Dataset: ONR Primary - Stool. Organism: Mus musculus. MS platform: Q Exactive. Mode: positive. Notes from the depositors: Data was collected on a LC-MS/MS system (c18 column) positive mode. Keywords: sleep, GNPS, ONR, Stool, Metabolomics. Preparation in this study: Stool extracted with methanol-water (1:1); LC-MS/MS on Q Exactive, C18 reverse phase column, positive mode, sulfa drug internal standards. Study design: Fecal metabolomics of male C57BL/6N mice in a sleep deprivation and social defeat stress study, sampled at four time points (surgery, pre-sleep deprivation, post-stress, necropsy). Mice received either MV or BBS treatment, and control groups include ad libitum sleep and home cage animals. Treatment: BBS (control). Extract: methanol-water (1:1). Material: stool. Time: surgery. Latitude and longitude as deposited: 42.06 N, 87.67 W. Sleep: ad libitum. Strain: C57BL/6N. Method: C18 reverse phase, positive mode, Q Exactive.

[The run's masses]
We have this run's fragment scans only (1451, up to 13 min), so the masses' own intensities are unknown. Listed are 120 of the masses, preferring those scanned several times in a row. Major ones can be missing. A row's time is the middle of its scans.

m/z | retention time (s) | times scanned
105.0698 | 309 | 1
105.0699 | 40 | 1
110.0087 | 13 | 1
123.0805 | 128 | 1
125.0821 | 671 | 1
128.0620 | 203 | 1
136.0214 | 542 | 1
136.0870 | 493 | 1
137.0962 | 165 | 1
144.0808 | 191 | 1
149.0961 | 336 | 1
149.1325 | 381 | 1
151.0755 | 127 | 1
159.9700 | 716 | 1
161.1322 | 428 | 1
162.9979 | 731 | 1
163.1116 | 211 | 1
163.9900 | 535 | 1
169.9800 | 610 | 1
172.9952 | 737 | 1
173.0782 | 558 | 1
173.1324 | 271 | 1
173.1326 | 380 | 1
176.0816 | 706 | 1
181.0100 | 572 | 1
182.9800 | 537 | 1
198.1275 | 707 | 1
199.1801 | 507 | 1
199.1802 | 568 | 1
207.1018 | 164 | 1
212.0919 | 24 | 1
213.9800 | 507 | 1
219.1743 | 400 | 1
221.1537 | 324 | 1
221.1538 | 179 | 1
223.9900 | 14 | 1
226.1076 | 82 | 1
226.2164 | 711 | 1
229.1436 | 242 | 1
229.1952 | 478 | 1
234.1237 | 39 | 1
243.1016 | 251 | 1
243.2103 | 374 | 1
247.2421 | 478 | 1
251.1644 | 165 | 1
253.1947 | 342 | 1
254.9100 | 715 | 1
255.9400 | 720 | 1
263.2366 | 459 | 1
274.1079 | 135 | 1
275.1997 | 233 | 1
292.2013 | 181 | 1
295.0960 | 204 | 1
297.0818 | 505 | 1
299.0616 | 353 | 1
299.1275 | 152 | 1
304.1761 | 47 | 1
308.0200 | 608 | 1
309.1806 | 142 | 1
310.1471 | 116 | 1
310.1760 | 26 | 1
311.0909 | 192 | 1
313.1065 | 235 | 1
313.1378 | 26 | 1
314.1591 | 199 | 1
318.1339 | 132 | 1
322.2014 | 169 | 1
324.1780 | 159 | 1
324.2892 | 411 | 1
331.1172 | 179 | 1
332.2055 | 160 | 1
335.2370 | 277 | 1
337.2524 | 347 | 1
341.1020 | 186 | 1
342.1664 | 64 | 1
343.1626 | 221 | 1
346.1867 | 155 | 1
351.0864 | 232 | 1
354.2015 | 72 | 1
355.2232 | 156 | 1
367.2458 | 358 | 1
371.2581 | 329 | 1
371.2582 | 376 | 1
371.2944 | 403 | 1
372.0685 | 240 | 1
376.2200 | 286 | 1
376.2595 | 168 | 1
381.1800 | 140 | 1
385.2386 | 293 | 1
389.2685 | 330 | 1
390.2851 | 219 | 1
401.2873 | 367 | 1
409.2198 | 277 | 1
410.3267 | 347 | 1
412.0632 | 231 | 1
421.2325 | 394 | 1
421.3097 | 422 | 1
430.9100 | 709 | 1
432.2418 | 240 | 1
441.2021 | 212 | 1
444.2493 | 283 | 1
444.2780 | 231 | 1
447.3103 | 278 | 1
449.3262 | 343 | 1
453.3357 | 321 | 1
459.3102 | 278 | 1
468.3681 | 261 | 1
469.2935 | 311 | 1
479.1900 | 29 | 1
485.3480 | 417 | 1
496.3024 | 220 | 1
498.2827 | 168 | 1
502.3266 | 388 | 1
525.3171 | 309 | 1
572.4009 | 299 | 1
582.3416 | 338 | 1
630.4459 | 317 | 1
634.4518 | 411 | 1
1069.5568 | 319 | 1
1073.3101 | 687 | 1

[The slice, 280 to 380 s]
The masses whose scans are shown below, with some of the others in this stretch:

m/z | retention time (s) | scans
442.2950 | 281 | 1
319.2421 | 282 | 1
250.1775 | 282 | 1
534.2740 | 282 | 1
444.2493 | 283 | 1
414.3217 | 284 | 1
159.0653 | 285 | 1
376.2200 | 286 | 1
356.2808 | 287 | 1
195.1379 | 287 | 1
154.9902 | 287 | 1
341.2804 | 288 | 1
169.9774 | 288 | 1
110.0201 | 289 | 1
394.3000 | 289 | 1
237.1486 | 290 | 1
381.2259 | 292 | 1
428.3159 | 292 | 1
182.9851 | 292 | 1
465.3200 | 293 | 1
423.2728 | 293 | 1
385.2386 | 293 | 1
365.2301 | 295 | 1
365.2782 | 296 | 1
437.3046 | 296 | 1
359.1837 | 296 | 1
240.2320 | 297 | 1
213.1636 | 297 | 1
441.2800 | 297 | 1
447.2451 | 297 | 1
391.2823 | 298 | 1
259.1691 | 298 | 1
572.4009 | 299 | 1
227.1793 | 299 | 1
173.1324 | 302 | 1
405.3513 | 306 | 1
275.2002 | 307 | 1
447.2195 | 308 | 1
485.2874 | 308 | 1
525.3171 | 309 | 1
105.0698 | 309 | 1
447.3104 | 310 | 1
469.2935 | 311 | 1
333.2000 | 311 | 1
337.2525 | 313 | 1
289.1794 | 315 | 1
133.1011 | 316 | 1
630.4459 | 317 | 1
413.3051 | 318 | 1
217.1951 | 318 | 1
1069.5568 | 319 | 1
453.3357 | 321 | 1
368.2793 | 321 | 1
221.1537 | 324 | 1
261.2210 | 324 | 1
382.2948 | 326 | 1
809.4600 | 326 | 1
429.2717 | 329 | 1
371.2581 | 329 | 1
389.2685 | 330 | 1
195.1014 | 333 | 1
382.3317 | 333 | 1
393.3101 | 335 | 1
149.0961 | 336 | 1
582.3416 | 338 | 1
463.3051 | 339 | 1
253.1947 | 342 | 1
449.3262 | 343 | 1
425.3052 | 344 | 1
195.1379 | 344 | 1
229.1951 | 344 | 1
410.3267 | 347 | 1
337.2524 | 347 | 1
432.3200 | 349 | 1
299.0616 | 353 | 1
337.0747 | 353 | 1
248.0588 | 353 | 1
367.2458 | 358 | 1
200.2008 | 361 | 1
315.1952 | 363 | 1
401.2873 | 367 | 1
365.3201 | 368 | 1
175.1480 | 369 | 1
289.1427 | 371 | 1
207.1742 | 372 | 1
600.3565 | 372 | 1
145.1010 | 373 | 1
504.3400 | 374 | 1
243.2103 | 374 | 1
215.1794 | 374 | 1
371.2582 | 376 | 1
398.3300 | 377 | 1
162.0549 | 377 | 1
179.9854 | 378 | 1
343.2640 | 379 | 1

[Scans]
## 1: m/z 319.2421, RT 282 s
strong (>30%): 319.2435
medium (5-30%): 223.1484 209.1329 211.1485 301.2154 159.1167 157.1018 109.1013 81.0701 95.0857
Ion formula probably C24H31+. This scan alone may not settle the call.
Peak assignments:
319.2435 = precursor
223.1484 = C17H19+ (C7H12 lost)
211.1485 = C16H19+ (C8H12 lost)
209.1329 = C16H17+ (C8H14 lost)
159.1167 = C12H15+ (C12H16 lost)
157.1018 = C12H13+ (C12H18 lost)
109.1013 = C8H13+
95.0857 = C7H11+
81.0701 = C6H9+

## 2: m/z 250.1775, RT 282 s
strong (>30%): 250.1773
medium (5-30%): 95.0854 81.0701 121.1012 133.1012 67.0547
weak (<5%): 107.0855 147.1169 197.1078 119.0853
Ion C13H25NNaO2+, likely [M+Na]+ of C13H25NO2; structure open. This ion alone may not settle the call.
Peak assignments:
250.1773 = precursor
147.1169 = C11H15+
133.1012 = C10H13+
121.1012 = C9H13+
119.0853 = C9H11+
107.0855 = C8H11+
95.0854 = C7H11+ (C6H14NNaO2 lost)
81.0701 = C6H9+ (C7H16NNaO2 lost)
67.0547 = C5H7+ (C8H18NNaO2 lost)

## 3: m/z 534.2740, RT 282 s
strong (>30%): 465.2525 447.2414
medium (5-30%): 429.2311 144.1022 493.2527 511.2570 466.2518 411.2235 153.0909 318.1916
Fragments with one fitting formula: 144.1022 C7H14NO2+.

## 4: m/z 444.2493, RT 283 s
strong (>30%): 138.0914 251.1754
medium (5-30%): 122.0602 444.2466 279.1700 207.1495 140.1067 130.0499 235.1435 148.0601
Candidate ion formulas, none certain: C24H34N3O5+, score 0.68. If right, neutral C24H33N3O5, [M+H]+. Assuming C24H34N3O5+: fragments: 279.1700 C15H23N2O3+, 251.1754 C14H23N2O2+, 235.1435 C13H19N2O2+, 207.1495 C12H19N2O+, 148.0601 C5H10NO4+, 140.1067 C8H14NO+, 138.0914 C8H12NO+, 130.0499 C5H8NO3+, 122.0602 C7H8NO+.

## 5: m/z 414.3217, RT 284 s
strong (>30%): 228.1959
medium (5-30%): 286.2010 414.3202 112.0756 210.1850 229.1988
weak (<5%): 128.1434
Ion formula probably C23H44NO5+. This scan alone may not settle the call.
Peak assignments:
414.3202 = precursor
286.2010 = C15H28NO4+ (C8H16O lost)
228.1959 = C13H26NO2+ (C10H18O3 lost)
210.1850 = C13H24NO+
128.1434 = C8H18N+
112.0756 = C6H10NO+

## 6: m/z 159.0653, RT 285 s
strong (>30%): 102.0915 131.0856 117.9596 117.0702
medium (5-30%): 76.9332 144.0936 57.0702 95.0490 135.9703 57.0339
Likely inorganic or metal-containing ion. This scan alone may not settle the call.

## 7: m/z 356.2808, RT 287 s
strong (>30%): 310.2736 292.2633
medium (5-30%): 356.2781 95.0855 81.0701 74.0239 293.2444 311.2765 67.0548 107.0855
Ion formula probably C20H38NO4+. This scan alone may not settle the call.
Peak assignments:
356.2781 = precursor
310.2736 = C19H36NO2+ (CH2O2 lost)
292.2633 = C19H34NO+ (CH2O2 + H2O lost)
107.0855 = C8H11+
95.0855 = C7H11+
81.0701 = C6H9+
74.0239 = C2H4NO2+
67.0548 = C5H7+

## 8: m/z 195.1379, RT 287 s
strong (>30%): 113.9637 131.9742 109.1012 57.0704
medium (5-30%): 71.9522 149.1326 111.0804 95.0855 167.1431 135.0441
Ion C12H19O2+, likely [M+H]+ of C12H18O2; structure open.

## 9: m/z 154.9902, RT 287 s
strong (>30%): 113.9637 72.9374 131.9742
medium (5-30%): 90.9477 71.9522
Likely inorganic or metal-containing ion.

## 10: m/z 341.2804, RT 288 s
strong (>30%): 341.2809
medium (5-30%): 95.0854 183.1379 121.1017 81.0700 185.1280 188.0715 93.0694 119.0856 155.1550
Ion formula probably C19H37N2O3+. This scan alone may not settle the call.
Peak assignments:
341.2809 = precursor
185.1280 = C9H17N2O2+ (C10H20O lost)
183.1379 = C11H19O2+ (C8H18N2O lost)
155.1550 = C9H19N2+ (C10H18O3 lost)
121.1017 = C9H13+
119.0856 = C9H11+
95.0854 = C7H11+
93.0694 = C7H9+
81.0700 = C6H9+

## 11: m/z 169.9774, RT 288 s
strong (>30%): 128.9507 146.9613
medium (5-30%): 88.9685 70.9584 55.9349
Likely inorganic or metal-containing ion.

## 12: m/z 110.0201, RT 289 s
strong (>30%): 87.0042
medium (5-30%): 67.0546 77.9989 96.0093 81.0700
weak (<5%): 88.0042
No annotation.

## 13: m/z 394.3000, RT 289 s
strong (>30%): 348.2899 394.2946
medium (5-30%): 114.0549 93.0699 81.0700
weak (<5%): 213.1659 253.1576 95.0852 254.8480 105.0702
Fragments with one fitting formula: 114.0549 C5H8NO2+, 93.0699 C7H9+, 81.0700 C6H9+.

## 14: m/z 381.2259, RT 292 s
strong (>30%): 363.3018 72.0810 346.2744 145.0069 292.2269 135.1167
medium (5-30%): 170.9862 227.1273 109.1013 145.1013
Ion formula probably C19H34NaO6+. This ion alone may not settle the call.

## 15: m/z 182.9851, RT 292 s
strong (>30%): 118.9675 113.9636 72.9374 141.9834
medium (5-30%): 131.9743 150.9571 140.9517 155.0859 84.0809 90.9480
Likely inorganic or metal-containing ion.

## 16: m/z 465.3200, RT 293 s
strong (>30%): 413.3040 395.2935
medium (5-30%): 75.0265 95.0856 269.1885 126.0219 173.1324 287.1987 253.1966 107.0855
The ion is C27H45O6+. This scan alone may not settle the call.

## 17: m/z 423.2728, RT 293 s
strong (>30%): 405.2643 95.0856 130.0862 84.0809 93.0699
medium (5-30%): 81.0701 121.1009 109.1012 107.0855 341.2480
Fragments with one fitting formula: 130.0862 C6H12NO2+, 121.1009 C9H13+, 109.1012 C8H13+, 107.0855 C8H11+, 95.0856 C7H11+, 93.0699 C7H9+, 84.0809 C5H10N+, 81.0701 C6H9+. Often a marker: 84.0809 (lysine or pipecolate immonium); isomers are possible.

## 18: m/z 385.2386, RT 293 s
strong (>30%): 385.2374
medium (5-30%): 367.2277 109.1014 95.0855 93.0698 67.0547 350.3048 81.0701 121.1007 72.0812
The ion is C24H33O4+. Class: Steroids and steroid derivatives. This scan alone may not settle the call.
Peak assignments:
385.2374 = precursor
367.2277 = C24H31O3+ (H2O lost)
121.1007 = C9H13+
109.1014 = C8H13+
95.0855 = C7H11+
93.0698 = C7H9+
81.0701 = C6H9+
67.0547 = C5H7+
Possible structures (probability):
Dehydrocholic acid, CC(CCC(=O)O)C1CCC2C3C(=O)CC4CC(=O)CCC4(C)C3CC(=O)C12C as [M+H-H2O]+: 0.29
CC(CCC(=O)O)C1CCC2C3C=CC4=CC(=O)C5OC5C4(C)C3CCC12C as [M+H]+: 0.04
none of these: 0.67

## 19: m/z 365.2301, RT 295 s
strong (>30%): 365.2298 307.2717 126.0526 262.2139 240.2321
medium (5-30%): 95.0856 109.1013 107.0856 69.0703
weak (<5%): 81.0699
Fragments with one fitting formula: 109.1013 C8H13+, 107.0856 C8H11+, 95.0856 C7H11+, 81.0699 C6H9+, 69.0703 C5H9+.

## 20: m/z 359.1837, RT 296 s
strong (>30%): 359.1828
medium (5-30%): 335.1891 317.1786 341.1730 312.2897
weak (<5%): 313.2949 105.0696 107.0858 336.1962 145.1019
Ion C19H28NaO5+, likely [M+Na]+ of C19H28O5; structure open.

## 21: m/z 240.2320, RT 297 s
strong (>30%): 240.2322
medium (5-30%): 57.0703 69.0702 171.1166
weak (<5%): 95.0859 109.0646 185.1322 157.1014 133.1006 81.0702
Ion formula probably C15H30NO+.
Peak assignments:
240.2322 = precursor
109.0646 = C7H9O+
95.0859 = C7H11+ (C8H19NO lost)
81.0702 = C6H9+ (C9H21NO lost)
69.0702 = C5H9+ (C10H21NO lost)
57.0703 = C4H9+ (C11H21NO lost)

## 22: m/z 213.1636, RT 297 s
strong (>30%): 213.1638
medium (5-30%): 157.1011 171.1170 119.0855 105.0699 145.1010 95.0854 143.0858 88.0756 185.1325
Neutral losses: C2H4 to 185.1325, C3H6 to 171.1170, C4H8 to 157.1011, C5H8 to 145.1010. Fragments with one fitting formula: 171.1170 C13H15+, 157.1011 C12H13+, 145.1010 C11H13+, 143.0858 C11H11+, 119.0855 C9H11+, 105.0699 C8H9+, 95.0854 C7H11+.

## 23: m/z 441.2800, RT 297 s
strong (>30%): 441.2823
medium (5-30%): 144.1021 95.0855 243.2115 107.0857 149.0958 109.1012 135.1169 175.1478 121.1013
Ion formula probably C20H43NO7P+. The selected precursor is its M+1 isotope peak.

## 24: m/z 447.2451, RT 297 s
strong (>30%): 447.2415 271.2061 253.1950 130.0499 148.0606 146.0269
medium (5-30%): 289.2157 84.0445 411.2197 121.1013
Fragments with one fitting formula: 148.0606 C5H10NO4+, 130.0499 C5H8NO3+, 121.1013 C9H13+, 84.0445 C4H6NO+. Often a marker: 84.0445 (glutamate or glutamine fragment); isomers are possible.

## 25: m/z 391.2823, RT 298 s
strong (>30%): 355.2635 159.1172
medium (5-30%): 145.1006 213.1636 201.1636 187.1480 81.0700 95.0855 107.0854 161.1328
The ion is C24H39O4+. This scan alone may not settle the call.
Peak assignments:
355.2635 = C24H35O2+ (2 H2O lost)
213.1636 = C16H21+ (C8H18O4 lost)
201.1636 = C15H21+ (C9H18O4 lost)
187.1480 = C14H19+
161.1328 = C12H17+
159.1172 = C12H15+
145.1006 = C11H13+
107.0854 = C8H11+
95.0855 = C7H11+
81.0700 = C6H9+

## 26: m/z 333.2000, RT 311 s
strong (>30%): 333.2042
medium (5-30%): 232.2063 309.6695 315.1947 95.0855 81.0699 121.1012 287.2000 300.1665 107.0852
Fragments with one fitting formula: 121.1012 C9H13+, 107.0852 C8H11+, 95.0855 C7H11+, 81.0699 C6H9+.

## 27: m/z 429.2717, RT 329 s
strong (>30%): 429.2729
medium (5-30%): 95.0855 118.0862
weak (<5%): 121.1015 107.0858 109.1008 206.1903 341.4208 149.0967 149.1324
Candidate ion formulas, none certain: C18H42N2O7P+, score 0.52. If right, neutral C18H41N2O7P, [M+H]+. Assuming C18H42N2O7P+: fragments: 206.1903 C14H24N+, 149.1324 C11H17+, 149.0967 C10H13O+, 121.1015 C9H13+, 118.0862 C5H12NO2+, 109.1008 C8H13+, 107.0858 C8H11+, 95.0855 C7H11+.

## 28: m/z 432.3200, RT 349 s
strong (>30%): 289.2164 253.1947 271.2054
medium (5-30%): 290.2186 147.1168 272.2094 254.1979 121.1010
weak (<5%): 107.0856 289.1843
Ion formula probably C27H43O4+. The selected precursor is its M+1 isotope peak.

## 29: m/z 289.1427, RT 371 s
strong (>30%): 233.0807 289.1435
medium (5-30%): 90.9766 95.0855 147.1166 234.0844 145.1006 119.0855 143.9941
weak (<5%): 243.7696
Ion formula probably C17H21O4+. This scan alone may not settle the call.
Peak assignments:
289.1435 = precursor
233.0807 = C13H13O4+ (C4H8 lost)
147.1166 = C11H15+ (C6H6O4 lost)
145.1006 = C11H13+ (C6H8O4 lost)
119.0855 = C9H11+ (C8H10O4 lost)
95.0855 = C7H11+ (C10H10O4 lost)

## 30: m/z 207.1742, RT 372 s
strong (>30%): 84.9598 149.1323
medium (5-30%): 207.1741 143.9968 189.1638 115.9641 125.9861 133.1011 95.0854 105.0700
The ion is C14H23O+.

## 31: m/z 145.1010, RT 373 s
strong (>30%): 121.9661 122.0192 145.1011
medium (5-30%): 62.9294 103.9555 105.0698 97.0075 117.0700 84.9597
Ion formula probably C11H13+. Possibly formed in the source. Much of the strong signal is not assigned to this ion.

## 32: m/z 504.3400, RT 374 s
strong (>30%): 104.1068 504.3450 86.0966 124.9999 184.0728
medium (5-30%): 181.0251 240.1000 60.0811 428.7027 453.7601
Fragments with one fitting formula: 104.1068 C5H14NO+, 86.0966 C5H12N+, 60.0811 C3H10N+. Often a marker: 104.1068 (choline); isomers are possible.

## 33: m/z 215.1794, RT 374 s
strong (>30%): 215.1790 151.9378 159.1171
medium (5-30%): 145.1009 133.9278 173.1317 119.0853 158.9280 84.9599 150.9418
The ion is C16H23+. This scan alone may not settle the call.

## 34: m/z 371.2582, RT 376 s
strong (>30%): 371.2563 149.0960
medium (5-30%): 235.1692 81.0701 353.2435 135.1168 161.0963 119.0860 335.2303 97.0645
Ion C24H35O3+, likely [M+H]+ of C24H34O3; structure open.
Peak assignments:
371.2563 = precursor
235.1692 = C15H23O2+ (C9H12O lost)
161.0963 = C11H13O+
149.0960 = C10H13O+
135.1168 = C10H15+
119.0860 = C9H11+
97.0645 = C6H9O+
81.0701 = C6H9+
Possible structures for C24H34O3 [M+H]+ (probability):
3-oxochola-4,6-dien-24-oate, CC(CCC(=O)O)C1CCC2C3C=CC4=CC(=O)CCC4(C)C3CCC12C: 0.39
none of these: 0.61

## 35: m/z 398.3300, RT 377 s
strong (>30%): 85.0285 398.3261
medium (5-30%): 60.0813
Fragments with one fitting formula: 85.0285 C4H5O2+, 60.0813 C3H10N+. Often a marker: 85.0285 (the acylcarnitine marker); isomers are possible.

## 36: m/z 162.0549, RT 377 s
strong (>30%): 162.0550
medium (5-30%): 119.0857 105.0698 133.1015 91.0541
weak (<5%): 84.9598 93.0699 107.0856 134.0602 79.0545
Ion C9H8NO2+, likely [M+H]+ of C9H7NO2; structure open.

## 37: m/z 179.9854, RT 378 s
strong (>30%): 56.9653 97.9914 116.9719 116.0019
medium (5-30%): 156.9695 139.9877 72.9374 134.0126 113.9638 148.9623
Likely inorganic or metal-containing ion.

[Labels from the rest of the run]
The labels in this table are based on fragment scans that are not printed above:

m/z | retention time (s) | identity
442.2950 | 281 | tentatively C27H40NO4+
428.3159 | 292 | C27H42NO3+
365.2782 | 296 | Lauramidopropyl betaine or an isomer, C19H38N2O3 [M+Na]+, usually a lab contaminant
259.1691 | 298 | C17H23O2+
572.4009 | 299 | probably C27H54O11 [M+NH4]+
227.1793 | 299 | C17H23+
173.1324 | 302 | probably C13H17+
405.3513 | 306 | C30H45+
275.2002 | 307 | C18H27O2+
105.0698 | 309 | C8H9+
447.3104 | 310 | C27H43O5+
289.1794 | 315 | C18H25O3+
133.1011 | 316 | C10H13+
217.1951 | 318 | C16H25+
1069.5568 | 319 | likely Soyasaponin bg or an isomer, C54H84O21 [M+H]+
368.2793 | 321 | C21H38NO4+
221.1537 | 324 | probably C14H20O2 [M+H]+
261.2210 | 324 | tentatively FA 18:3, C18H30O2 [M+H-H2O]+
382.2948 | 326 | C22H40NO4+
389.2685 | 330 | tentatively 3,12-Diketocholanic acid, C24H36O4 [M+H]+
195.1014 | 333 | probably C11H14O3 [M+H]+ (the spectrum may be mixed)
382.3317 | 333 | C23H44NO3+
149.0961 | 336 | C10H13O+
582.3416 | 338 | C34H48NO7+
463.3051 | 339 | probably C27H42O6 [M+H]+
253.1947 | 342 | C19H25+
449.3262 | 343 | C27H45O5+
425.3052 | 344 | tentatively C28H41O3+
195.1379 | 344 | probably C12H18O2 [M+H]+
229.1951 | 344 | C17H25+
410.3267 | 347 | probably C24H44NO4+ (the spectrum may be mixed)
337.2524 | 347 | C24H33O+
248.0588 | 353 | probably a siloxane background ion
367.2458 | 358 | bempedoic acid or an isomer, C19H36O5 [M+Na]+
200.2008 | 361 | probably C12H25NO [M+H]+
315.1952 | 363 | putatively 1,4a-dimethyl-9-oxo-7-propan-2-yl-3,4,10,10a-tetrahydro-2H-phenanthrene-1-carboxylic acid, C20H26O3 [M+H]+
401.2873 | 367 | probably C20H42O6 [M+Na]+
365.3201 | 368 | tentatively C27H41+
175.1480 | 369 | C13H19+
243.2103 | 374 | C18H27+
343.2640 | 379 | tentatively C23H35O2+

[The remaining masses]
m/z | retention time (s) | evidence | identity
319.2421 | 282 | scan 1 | tentatively C24H31+
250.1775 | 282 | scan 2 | probably C13H25NO2 [M+Na]+
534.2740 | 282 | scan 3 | unassigned
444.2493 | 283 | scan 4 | unassigned
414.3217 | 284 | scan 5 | tentatively C23H44NO5+
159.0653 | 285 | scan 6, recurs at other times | probably an inorganic or metal-containing ion (perhaps background, or a peak's tail)
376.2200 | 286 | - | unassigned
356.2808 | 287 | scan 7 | tentatively C20H38NO4+
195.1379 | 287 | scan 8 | probably C12H18O2 [M+H]+
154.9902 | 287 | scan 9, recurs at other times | probably an inorganic or metal-containing ion (perhaps background, or a peak's tail)
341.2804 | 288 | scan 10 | tentatively C19H37N2O3+
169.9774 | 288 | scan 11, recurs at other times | probably an inorganic or metal-containing ion (perhaps background, or a peak's tail)
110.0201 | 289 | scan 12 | unassigned
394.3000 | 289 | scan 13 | unassigned
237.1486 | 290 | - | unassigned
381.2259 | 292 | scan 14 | tentatively C19H34NaO6+
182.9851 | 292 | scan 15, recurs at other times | probably an inorganic or metal-containing ion (perhaps background, or a peak's tail)
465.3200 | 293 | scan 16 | probably C27H45O6+
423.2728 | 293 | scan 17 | unassigned
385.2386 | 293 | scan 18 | probably C24H33O4+
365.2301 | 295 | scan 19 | unassigned
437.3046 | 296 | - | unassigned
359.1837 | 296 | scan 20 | probably C19H28O5 [M+Na]+
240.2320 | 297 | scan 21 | tentatively C15H30NO+
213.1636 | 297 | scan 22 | unassigned
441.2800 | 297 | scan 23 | perhaps an isotope peak of C20H43NO7P+
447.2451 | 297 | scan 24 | unassigned
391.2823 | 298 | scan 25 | probably C24H39O4+
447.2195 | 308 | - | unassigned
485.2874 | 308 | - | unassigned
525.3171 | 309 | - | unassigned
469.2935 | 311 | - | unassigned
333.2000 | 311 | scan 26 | unassigned
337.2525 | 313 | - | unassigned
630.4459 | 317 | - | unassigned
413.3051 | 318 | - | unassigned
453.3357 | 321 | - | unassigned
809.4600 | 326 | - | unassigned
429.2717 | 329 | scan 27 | unassigned
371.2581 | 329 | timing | probably [M+H-H2O]+ of the molecule that gives 389.2685 (tentatively 3,12-Diketocholanic acid)
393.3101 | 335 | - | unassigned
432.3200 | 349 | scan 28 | perhaps an isotope peak of C27H43O4+
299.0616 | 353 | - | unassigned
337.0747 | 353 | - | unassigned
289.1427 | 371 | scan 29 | tentatively C17H21O4+
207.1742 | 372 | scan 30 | probably C14H23O+
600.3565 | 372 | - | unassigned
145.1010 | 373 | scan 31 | tentatively C11H13+ (the spectrum may be mixed)
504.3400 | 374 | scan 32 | unassigned
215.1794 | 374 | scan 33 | probably C16H23+
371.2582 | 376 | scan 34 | probably C24H34O3 [M+H]+
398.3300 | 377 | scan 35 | unassigned
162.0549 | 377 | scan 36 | probably C9H7NO2 [M+H]+
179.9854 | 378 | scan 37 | probably an inorganic or metal-containing ion

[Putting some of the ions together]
- At 330 s, 2 masses probably come from one molecule, tentatively 3,12-Diketocholanic acid (C24H36O4): 389.2685 [M+H]+ and 371.2581 [M+H-H2O]+.